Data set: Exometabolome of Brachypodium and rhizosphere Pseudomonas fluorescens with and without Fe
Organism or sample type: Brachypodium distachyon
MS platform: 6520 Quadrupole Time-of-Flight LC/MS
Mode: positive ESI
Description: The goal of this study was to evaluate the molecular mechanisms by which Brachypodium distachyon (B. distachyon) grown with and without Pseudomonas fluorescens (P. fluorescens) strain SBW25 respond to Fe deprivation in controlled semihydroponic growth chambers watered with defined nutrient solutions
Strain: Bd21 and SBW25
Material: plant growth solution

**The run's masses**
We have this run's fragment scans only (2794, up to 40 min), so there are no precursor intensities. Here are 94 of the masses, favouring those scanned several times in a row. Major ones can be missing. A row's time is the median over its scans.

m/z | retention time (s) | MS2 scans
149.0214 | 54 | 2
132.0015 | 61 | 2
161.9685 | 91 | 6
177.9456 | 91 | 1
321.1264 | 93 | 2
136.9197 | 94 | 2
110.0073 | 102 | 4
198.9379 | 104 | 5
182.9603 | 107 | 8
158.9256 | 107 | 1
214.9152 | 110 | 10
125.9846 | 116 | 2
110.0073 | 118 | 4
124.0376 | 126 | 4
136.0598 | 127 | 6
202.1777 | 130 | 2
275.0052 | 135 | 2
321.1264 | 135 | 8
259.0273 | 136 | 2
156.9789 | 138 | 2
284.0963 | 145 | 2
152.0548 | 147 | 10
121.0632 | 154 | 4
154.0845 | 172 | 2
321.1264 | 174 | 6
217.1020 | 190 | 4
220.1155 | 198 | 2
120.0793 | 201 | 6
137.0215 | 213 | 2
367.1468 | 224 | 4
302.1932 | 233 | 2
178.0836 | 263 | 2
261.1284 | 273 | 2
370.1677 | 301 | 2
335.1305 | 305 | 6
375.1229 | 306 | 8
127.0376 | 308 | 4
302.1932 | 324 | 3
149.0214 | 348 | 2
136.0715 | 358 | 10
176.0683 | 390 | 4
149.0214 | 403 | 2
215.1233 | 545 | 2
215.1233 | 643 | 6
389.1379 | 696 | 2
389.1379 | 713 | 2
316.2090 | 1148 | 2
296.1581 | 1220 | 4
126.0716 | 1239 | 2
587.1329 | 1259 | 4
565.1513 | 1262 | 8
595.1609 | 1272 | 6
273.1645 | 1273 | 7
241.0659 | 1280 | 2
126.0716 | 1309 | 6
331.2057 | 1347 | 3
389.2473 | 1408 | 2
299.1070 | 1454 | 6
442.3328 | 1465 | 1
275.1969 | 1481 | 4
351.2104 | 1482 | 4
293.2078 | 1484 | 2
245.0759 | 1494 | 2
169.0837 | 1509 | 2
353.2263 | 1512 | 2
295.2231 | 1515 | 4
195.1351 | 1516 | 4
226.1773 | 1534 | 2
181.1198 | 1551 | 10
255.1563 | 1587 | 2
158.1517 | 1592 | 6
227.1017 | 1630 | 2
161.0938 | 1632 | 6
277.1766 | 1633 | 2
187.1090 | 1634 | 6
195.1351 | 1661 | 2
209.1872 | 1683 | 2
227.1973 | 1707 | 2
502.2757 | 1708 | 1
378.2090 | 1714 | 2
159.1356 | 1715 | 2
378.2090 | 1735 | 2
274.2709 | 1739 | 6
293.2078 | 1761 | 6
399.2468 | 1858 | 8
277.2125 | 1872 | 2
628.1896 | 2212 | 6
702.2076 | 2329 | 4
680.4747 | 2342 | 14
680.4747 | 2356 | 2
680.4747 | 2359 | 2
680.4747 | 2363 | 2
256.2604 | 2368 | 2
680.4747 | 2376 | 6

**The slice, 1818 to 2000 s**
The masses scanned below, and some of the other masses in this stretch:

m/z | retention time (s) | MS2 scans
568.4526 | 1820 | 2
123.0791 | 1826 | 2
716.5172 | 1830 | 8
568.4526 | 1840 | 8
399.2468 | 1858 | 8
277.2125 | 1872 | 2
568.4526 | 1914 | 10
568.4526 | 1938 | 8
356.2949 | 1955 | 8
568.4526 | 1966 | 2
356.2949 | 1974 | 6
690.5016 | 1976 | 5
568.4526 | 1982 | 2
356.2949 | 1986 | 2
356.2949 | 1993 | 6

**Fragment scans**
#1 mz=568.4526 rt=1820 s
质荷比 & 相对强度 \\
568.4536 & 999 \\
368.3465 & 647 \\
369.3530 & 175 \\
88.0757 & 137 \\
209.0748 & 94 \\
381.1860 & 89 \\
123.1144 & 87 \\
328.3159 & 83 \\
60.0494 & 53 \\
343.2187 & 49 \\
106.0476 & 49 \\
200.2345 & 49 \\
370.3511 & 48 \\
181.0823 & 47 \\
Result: Ion formula probably C33H62NO6+. This scan alone may not settle the call.

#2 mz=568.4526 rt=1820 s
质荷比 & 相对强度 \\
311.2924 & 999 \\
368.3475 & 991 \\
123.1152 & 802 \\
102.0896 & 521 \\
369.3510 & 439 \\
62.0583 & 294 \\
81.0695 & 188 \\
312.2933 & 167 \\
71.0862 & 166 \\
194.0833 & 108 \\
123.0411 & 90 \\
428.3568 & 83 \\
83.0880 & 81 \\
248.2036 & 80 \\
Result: Ion formula probably C33H62NO6+.
Fragment ions: 368.3475 = C23H46NO2+ | 311.2924 = C20H39O2+ | 123.1152 = C9H15+ | 102.0896 = C5H12NO+ | 81.0695 = C6H9+

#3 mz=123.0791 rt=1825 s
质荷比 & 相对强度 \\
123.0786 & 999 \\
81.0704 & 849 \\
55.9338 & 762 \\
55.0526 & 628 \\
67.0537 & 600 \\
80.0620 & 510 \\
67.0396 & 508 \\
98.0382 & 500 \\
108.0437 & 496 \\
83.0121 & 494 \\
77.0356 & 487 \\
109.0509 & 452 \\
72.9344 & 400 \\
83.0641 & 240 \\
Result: Composition C8H11O+; not identified further. Some main peaks are unassigned, so the spectrum may be mixed.

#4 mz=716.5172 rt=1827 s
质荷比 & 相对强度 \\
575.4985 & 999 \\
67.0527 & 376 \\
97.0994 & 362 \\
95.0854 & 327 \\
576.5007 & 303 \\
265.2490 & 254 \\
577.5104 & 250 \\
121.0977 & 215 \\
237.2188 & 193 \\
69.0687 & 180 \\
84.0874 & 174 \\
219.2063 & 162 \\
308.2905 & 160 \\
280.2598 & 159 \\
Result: [M+H]+ of PE 34:2, C39H74NO8P (rule-based lipid annotation).
Fragment ions: 577.5104 = C37H69O4+ (loss of C2H6NO4P) | 575.4985 = C37H67O4+ (loss of C2H8NO4P) | 308.2905 = C20H38NO+ | 280.2598 = C18H34NO+ | 265.2490 = C18H33O+ | 237.2188 = C16H29O+ | 97.0994 = C7H13+ | 95.0854 = C7H11+ | 69.0687 = C5H9+ | 67.0527 = C5H7+

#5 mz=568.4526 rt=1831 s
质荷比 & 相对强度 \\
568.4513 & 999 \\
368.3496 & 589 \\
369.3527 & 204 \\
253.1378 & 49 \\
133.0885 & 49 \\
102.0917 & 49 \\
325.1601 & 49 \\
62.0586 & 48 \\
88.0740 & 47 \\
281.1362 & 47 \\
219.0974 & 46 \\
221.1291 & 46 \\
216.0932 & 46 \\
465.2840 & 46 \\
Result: Ion formula probably C33H62NO6+. This scan alone may not settle the call.
Fragment ions: 568.4513 = precursor | 368.3496 = C23H46NO2+ | 281.1362 = C15H21O5+ | 88.0740 = C4H10NO+ | 62.0586 = C2H8NO+

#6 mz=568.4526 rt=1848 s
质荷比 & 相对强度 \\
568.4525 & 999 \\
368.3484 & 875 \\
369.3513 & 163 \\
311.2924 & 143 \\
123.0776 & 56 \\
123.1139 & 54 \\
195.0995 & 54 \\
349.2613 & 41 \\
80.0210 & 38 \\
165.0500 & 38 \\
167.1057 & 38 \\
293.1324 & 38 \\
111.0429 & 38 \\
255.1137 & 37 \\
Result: Ion C33H62NO6+, likely [M+H]+ of C33H61NO6; structure open. Class: Fatty Acyls. This scan alone may not settle the call.
Ranked candidates for C33H61NO6 [M+H]+: CCCCCCCCCCCCCCCCCC(=O)OCCN1C(C)(C)CC(OC(=O)CCC(=O)O)CC1(C)C (in silico) 0.20 | none of these 0.80
Fragment ions: 568.4525 = precursor | 368.3484 = C23H46NO2+ | 311.2924 = C20H39O2+ | 195.0995 = C11H15O3+ | 167.1057 = C10H15O2+ | 111.0429 = C6H7O2+

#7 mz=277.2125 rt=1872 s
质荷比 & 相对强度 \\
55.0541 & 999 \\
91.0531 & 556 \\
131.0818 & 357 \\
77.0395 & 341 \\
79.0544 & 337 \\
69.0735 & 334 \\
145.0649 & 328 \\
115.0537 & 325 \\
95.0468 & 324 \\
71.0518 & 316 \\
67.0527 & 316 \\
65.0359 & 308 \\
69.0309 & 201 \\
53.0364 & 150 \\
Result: Ion formula probably C18H29O2+.

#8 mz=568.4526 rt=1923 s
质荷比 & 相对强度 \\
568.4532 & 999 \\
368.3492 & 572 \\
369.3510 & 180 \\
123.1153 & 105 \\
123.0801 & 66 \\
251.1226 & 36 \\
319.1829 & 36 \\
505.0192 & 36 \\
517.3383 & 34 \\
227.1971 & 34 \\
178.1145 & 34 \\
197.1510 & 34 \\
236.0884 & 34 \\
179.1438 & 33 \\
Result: Ion formula probably C33H62NO6+.
Fragment ions: 568.4532 = precursor | 368.3492 = C23H46NO2+ | 236.0884 = C12H14NO4+ | 197.1510 = C12H21O2+ | 123.1153 = C9H15+ | 123.0801 = C8H11O+

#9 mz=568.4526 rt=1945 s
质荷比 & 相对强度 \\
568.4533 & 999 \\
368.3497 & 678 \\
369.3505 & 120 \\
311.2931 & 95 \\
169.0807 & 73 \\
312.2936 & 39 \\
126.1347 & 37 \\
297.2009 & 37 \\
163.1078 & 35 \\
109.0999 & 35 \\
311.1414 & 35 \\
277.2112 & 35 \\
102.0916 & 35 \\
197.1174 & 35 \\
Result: Ion formula probably C33H62NO6+.
Fragment ions: 568.4533 = precursor | 368.3497 = C23H46NO2+ | 311.2931 = C20H39O2+ | 109.0999 = C8H13+

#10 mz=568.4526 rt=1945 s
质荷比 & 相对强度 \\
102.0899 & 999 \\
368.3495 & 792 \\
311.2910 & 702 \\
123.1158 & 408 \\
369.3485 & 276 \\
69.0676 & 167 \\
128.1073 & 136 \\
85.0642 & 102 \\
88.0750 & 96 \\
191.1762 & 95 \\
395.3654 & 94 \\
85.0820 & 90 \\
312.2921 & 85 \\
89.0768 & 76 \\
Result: Ion formula probably C33H62NO6+.
Ranked candidates for C33H58O6 [M+NH4]+: Cholestanyl glucoside, CC(C)CCCC(C)C1CCC2C3CCC4CC(OC5OC(CO)C(O)C(O)C5O)CCC4(C)C3CCC12C 0.13 | CC(C)CCCC(C)C1CCC2C3CCC4CC(OC5(CO)OC(CO)C(O)C5O)CCC4(C)C3CCC12C 0.04 | none of these 0.83
Fragment ions: 368.3495 = C23H46NO2+ | 311.2910 = C20H39O2+ | 123.1158 = C9H15+ | 102.0899 = C5H12NO+ | 88.0750 = C4H10NO+ | 85.0642 = C5H9O+

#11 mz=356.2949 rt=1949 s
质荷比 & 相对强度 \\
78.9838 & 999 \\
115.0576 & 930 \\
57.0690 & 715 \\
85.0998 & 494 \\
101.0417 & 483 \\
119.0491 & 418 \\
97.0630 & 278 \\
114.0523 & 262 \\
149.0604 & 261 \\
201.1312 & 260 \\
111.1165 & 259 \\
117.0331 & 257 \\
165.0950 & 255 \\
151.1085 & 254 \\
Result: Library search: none. No confident formula. By mass alone: 111.1165 C8H15+, 85.0998 C6H13+, 57.0690 C4H9+.

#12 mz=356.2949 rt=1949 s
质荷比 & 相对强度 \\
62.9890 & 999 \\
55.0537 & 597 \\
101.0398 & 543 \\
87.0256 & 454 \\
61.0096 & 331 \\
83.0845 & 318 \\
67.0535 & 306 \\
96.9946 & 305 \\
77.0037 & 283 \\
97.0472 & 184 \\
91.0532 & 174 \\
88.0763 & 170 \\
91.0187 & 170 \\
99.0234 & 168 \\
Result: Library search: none. No confident formula. By mass alone: 91.0532 C7H7+, 83.0845 C6H11+, 67.0535 C5H7+, 55.0537 C4H7+.

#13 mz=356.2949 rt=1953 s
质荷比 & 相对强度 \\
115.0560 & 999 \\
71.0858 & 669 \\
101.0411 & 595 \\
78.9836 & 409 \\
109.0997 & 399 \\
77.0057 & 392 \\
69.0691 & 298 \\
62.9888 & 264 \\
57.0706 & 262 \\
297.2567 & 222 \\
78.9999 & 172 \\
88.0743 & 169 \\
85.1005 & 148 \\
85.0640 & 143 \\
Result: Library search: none. Tentative formulas, best first: C21H42NOS+ 0.58. If right, neutral C21H41NOS, [M+H]+. Under C21H42NOS+: assigned ions: 297.2567 C19H37S+, 115.0560 C6H11S+, 109.0997 C8H13+, 101.0411 C5H9S+, 88.0743 C4H10NO+, 85.1005 C6H13+, 85.0640 C5H9O+, 77.0057 C2H5OS+, 71.0858 C5H11+, 69.0691 C5H9+, 62.9888 CH3OS+.

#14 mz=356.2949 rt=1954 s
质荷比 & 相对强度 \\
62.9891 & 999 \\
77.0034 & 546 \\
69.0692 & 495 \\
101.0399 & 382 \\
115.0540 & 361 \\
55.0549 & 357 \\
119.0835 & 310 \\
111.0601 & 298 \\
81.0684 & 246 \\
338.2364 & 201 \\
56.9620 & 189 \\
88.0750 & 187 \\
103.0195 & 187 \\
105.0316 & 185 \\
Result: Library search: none. No confident formula. By mass alone: 115.0540 C9H7+, 88.0750 C4H10NO+, 81.0684 C6H9+, 69.0692 C5H9+.

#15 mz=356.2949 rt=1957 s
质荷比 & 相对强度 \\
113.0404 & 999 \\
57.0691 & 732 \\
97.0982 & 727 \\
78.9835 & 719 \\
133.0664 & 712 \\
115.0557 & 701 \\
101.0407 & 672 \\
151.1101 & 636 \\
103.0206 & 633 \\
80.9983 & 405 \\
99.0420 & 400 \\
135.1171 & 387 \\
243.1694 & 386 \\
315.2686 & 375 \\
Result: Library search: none. No confident formula. By mass alone: 57.0691 C4H9+.

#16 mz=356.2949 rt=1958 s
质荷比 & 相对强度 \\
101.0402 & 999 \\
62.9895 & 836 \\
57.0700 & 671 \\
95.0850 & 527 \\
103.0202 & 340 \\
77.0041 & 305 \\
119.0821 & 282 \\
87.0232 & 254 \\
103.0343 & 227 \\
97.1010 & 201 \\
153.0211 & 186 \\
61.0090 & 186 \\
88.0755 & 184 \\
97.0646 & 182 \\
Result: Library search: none. Tentative formulas, best first: C21H42NOS+ 0.58. If right, neutral C21H41NOS, [M+H]+. Under C21H42NOS+: peaks explained: 103.0202 C4H7OS+, 101.0402 C5H9S+, 97.1010 C7H13+, 97.0646 C6H9O+, 95.0850 C7H11+, 88.0755 C4H10NO+, 77.0041 C2H5OS+, 62.9895 CH3OS+, 57.0700 C4H9+.

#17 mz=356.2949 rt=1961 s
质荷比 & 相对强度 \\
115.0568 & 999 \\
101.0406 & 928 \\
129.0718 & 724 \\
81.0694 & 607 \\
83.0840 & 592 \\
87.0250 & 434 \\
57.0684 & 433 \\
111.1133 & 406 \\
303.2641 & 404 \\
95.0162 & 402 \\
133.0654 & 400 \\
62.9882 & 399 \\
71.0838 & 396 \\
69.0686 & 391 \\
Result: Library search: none. Tentative formulas, best first: C21H42NOS+ 0.64. If right, neutral C21H41NOS, [M+H]+. Under C21H42NOS+: fragment formulas: 129.0718 C7H13S+, 115.0568 C6H11S+, 101.0406 C5H9S+, 87.0250 C4H7S+, 83.0840 C6H11+, 81.0694 C6H9+, 69.0686 C5H9+, 57.0684 C4H9+.

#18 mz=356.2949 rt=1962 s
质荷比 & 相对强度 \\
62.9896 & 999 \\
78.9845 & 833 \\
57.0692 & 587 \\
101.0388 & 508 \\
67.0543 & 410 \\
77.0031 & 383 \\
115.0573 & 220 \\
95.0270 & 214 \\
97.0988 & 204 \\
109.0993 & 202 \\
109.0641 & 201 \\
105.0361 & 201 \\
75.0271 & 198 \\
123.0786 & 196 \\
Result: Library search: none. No confident formula. By mass alone: 67.0543 C5H7+, 57.0692 C4H9+.

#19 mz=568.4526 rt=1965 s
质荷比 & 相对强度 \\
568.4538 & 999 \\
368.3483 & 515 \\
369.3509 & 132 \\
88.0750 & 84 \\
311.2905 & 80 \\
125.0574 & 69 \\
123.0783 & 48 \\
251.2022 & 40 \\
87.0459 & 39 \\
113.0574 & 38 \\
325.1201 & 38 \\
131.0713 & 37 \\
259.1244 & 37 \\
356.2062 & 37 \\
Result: Ion formula probably C33H62NO6+.
Fragment ions: 568.4538 = precursor | 368.3483 = C23H46NO2+ | 356.2062 = C18H30NO6+ | 311.2905 = C20H39O2+ | 88.0750 = C4H10NO+

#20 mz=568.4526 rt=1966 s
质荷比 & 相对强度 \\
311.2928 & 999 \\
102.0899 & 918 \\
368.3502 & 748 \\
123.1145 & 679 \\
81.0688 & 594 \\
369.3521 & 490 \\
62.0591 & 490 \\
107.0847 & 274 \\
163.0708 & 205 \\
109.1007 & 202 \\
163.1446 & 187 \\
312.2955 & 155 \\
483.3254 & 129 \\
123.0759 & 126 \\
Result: Ion formula probably C33H62NO6+.
Fragment ions: 368.3502 = C23H46NO2+ | 311.2928 = C20H39O2+ | 109.1007 = C8H13+ | 107.0847 = C8H11+ | 102.0899 = C5H12NO+ | 81.0688 = C6H9+ | 62.0591 = C2H8NO+

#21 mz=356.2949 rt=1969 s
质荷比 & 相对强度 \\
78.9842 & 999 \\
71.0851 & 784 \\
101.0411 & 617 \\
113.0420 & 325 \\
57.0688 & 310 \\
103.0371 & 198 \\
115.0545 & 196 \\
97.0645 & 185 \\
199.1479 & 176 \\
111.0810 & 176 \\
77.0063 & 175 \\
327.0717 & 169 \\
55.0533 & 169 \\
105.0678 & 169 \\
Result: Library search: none. No confident formula. By mass alone: 103.0371 C4H7O3+, 97.0645 C6H9O+, 71.0851 C5H11+, 57.0688 C4H9+, 55.0533 C4H7+.

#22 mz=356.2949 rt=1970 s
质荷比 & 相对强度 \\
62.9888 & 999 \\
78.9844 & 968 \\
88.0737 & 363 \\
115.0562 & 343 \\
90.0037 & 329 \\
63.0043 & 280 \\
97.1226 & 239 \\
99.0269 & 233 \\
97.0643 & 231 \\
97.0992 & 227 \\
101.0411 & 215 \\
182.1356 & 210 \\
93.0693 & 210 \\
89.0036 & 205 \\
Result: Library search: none. No confident formula. By mass alone: 97.0643 C6H9O+, 93.0693 C7H9+.

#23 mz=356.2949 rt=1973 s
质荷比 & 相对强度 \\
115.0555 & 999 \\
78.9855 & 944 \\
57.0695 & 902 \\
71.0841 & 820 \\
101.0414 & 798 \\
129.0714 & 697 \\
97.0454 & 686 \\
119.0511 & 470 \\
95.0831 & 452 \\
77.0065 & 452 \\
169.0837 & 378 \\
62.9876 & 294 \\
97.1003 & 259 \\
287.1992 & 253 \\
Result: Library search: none. No confident formula. By mass alone: 97.1003 C7H13+, 71.0841 C5H11+, 57.0695 C4H9+.

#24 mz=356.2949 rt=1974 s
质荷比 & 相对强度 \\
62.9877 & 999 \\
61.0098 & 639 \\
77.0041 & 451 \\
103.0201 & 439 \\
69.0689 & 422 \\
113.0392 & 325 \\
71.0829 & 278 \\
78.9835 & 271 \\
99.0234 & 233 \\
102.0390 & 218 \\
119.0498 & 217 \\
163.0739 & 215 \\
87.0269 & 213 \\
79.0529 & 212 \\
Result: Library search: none. No confident formula. By mass alone: 79.0529 C6H7+, 69.0689 C5H9+.

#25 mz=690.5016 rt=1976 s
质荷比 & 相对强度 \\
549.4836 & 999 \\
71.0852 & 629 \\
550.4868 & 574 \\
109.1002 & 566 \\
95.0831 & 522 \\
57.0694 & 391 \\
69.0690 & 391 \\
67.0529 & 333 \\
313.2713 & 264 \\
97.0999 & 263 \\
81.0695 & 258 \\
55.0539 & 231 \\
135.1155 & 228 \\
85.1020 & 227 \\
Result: Fragments are those of a phosphatidylethanolamine. Mass fits PE 32:1, C37H72NO8P, as [M+H]+.
Fragment ions: 549.4836 = C35H65O4+ (loss of C2H8NO4P) | 313.2713 = C19H37O3+ | 135.1155 = C10H15+ | 109.1002 = C8H13+ | 97.0999 = C7H13+ | 81.0695 = C6H9+ | 71.0852 = C5H11+ | 69.0690 = C5H9+ | 67.0529 = C5H7+ | 57.0694 = C4H9+ | 55.0539 = C4H7+

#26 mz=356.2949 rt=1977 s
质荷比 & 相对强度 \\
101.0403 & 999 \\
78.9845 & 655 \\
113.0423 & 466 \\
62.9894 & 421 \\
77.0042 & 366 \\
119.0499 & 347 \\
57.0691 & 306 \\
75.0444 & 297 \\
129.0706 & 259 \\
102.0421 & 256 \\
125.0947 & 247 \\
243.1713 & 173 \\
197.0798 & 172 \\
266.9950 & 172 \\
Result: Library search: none. No confident formula. By mass alone: 75.0444 C3H7O2+, 57.0691 C4H9+.

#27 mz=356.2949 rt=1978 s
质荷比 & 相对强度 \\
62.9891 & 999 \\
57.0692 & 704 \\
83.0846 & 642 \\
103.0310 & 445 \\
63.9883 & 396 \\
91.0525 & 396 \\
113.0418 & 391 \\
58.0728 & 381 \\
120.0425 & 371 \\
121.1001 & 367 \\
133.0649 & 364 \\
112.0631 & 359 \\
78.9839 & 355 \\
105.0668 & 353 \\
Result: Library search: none. Tentative formulas, best first: C21H42NOS+ 0.34. By mass alone: 121.1001 C9H13+, 83.0846 C6H11+, 57.0692 C4H9+.

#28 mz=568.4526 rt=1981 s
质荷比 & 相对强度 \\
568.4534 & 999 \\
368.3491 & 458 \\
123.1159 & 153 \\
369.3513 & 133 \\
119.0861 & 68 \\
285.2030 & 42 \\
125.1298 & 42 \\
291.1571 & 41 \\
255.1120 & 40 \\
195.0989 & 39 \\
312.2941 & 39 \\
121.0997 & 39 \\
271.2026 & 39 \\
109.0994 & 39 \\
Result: Ion formula probably C33H62NO6+.
Fragment ions: 568.4534 = precursor | 368.3491 = C23H46NO2+ | 291.1571 = C17H23O4+ | 285.2030 = C16H29O4+ | 271.2026 = C19H27O+ | 195.0989 = C11H15O3+ | 123.1159 = C9H15+ | 121.0997 = C9H13+ | 109.0994 = C8H13+

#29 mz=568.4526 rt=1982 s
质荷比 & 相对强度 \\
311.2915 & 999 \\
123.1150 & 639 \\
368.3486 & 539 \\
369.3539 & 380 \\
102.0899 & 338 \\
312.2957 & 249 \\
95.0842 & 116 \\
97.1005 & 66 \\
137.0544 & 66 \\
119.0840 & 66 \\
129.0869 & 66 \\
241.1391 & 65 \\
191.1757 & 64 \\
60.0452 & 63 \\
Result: Ion formula probably C33H62NO6+.
Fragment ions: 368.3486 = C23H46NO2+ | 311.2915 = C20H39O2+ | 123.1150 = C9H15+ | 119.0840 = C9H11+ | 102.0899 = C5H12NO+ | 97.1005 = C7H13+ | 95.0842 = C7H11+

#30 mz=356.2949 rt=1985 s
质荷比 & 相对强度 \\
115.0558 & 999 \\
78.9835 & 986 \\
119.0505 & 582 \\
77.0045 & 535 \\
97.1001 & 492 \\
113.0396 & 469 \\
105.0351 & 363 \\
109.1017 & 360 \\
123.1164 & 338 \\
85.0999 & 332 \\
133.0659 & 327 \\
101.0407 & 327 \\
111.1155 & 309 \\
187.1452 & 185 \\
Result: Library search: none. No confident formula. By mass alone: 123.1164 C9H15+, 111.1155 C8H15+, 97.1001 C7H13+, 85.0999 C6H13+.

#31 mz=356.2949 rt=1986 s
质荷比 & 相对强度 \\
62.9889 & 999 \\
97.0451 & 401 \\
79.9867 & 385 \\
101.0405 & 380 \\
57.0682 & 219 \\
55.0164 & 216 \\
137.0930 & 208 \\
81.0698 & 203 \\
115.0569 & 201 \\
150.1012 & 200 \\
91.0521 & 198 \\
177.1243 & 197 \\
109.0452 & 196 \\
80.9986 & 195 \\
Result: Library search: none. No confident formula. By mass alone: 81.0698 C6H9+, 55.0164 C3H3O+.

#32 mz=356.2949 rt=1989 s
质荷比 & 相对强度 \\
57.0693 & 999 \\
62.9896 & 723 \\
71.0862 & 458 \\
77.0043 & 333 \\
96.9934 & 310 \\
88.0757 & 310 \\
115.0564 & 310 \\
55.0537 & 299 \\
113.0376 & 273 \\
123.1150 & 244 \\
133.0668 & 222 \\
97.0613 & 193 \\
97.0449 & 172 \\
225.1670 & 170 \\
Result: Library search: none. No confident formula. By mass alone: 113.0376 C9H5+, 88.0757 C4H10NO+, 57.0693 C4H9+, 55.0537 C4H7+.

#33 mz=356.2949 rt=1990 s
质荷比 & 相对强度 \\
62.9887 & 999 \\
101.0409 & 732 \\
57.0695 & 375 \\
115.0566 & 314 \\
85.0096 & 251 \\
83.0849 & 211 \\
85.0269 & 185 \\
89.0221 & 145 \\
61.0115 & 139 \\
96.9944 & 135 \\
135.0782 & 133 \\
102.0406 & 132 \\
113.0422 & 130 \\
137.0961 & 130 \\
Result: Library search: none. Tentative formulas, best first: C21H42NOS+ 0.71. If right, neutral C21H41NOS, [M+H]+. Under C21H42NOS+: assigned product ions: 135.0782 C9H11O+, 115.0566 C6H11S+, 101.0409 C5H9S+, 85.0096 C4H5S+, 83.0849 C6H11+, 62.9887 CH3OS+, 57.0695 C4H9+.

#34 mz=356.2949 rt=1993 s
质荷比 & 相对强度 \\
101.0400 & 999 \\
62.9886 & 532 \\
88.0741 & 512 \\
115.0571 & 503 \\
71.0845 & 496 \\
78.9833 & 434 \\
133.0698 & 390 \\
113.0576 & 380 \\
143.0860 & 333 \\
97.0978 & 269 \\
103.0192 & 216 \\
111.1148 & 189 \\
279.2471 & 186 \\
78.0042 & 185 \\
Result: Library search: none. No confident formula. By mass alone: 88.0741 C4H10NO+, 71.0845 C5H11+.

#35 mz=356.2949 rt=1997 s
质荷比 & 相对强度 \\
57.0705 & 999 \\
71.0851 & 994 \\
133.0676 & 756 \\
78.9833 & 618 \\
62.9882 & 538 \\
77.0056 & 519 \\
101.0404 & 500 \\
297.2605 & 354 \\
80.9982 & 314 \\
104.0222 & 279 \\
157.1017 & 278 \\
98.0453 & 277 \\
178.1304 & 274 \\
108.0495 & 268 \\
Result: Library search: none. Tentative formulas, best first: C21H42NOS+ 0.54. If right, neutral C21H41NOS, [M+H]+. Under C21H42NOS+: assigned product ions: 297.2605 C19H37S+, 133.0676 C6H13OS+, 101.0404 C5H9S+, 77.0056 C2H5OS+, 71.0851 C5H11+, 57.0705 C4H9+.

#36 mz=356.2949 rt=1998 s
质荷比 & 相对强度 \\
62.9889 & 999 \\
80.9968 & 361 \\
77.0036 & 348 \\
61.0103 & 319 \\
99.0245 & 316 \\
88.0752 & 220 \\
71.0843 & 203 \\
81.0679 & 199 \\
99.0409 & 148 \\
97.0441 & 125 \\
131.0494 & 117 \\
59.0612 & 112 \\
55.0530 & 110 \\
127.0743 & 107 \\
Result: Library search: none. No confident formula. By mass alone: 88.0752 C4H10NO+, 71.0843 C5H11+, 55.0530 C4H7+.

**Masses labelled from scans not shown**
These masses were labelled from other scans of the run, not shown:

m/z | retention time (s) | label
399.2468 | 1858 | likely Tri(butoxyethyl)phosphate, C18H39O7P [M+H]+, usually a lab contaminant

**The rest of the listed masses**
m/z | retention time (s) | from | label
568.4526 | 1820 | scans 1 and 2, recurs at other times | tentatively C33H62NO6+ (perhaps background, or a peak's tail)
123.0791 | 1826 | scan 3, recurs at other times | probably C8H11O+ (the spectrum may be mixed) (perhaps background, or a peak's tail)
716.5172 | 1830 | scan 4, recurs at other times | PE 34:2, C39H74NO8P [M+H]+ (perhaps background, or a peak's tail)
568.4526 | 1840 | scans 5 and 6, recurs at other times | probably C33H61NO6 [M+H]+ (perhaps background, or a peak's tail)
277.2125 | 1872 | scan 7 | tentatively C18H29O2+
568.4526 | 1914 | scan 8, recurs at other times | tentatively C33H62NO6+ (perhaps background, or a peak's tail)
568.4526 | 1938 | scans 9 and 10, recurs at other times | tentatively C33H62NO6+ (perhaps background, or a peak's tail)
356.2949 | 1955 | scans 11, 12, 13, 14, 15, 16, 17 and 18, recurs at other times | not assigned (perhaps background, or a peak's tail)
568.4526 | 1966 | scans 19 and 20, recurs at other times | tentatively C33H62NO6+ (perhaps background, or a peak's tail)
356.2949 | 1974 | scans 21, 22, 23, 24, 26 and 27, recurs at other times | not assigned (perhaps background, or a peak's tail)
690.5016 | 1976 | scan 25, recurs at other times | PE 32:1, C37H72NO8P [M+H]+ (perhaps background, or a peak's tail)
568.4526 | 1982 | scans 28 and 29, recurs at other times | tentatively C33H62NO6+ (perhaps background, or a peak's tail)
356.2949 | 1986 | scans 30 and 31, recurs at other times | not assigned (perhaps background, or a peak's tail)
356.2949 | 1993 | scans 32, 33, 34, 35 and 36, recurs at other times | not assigned (perhaps background, or a peak's tail)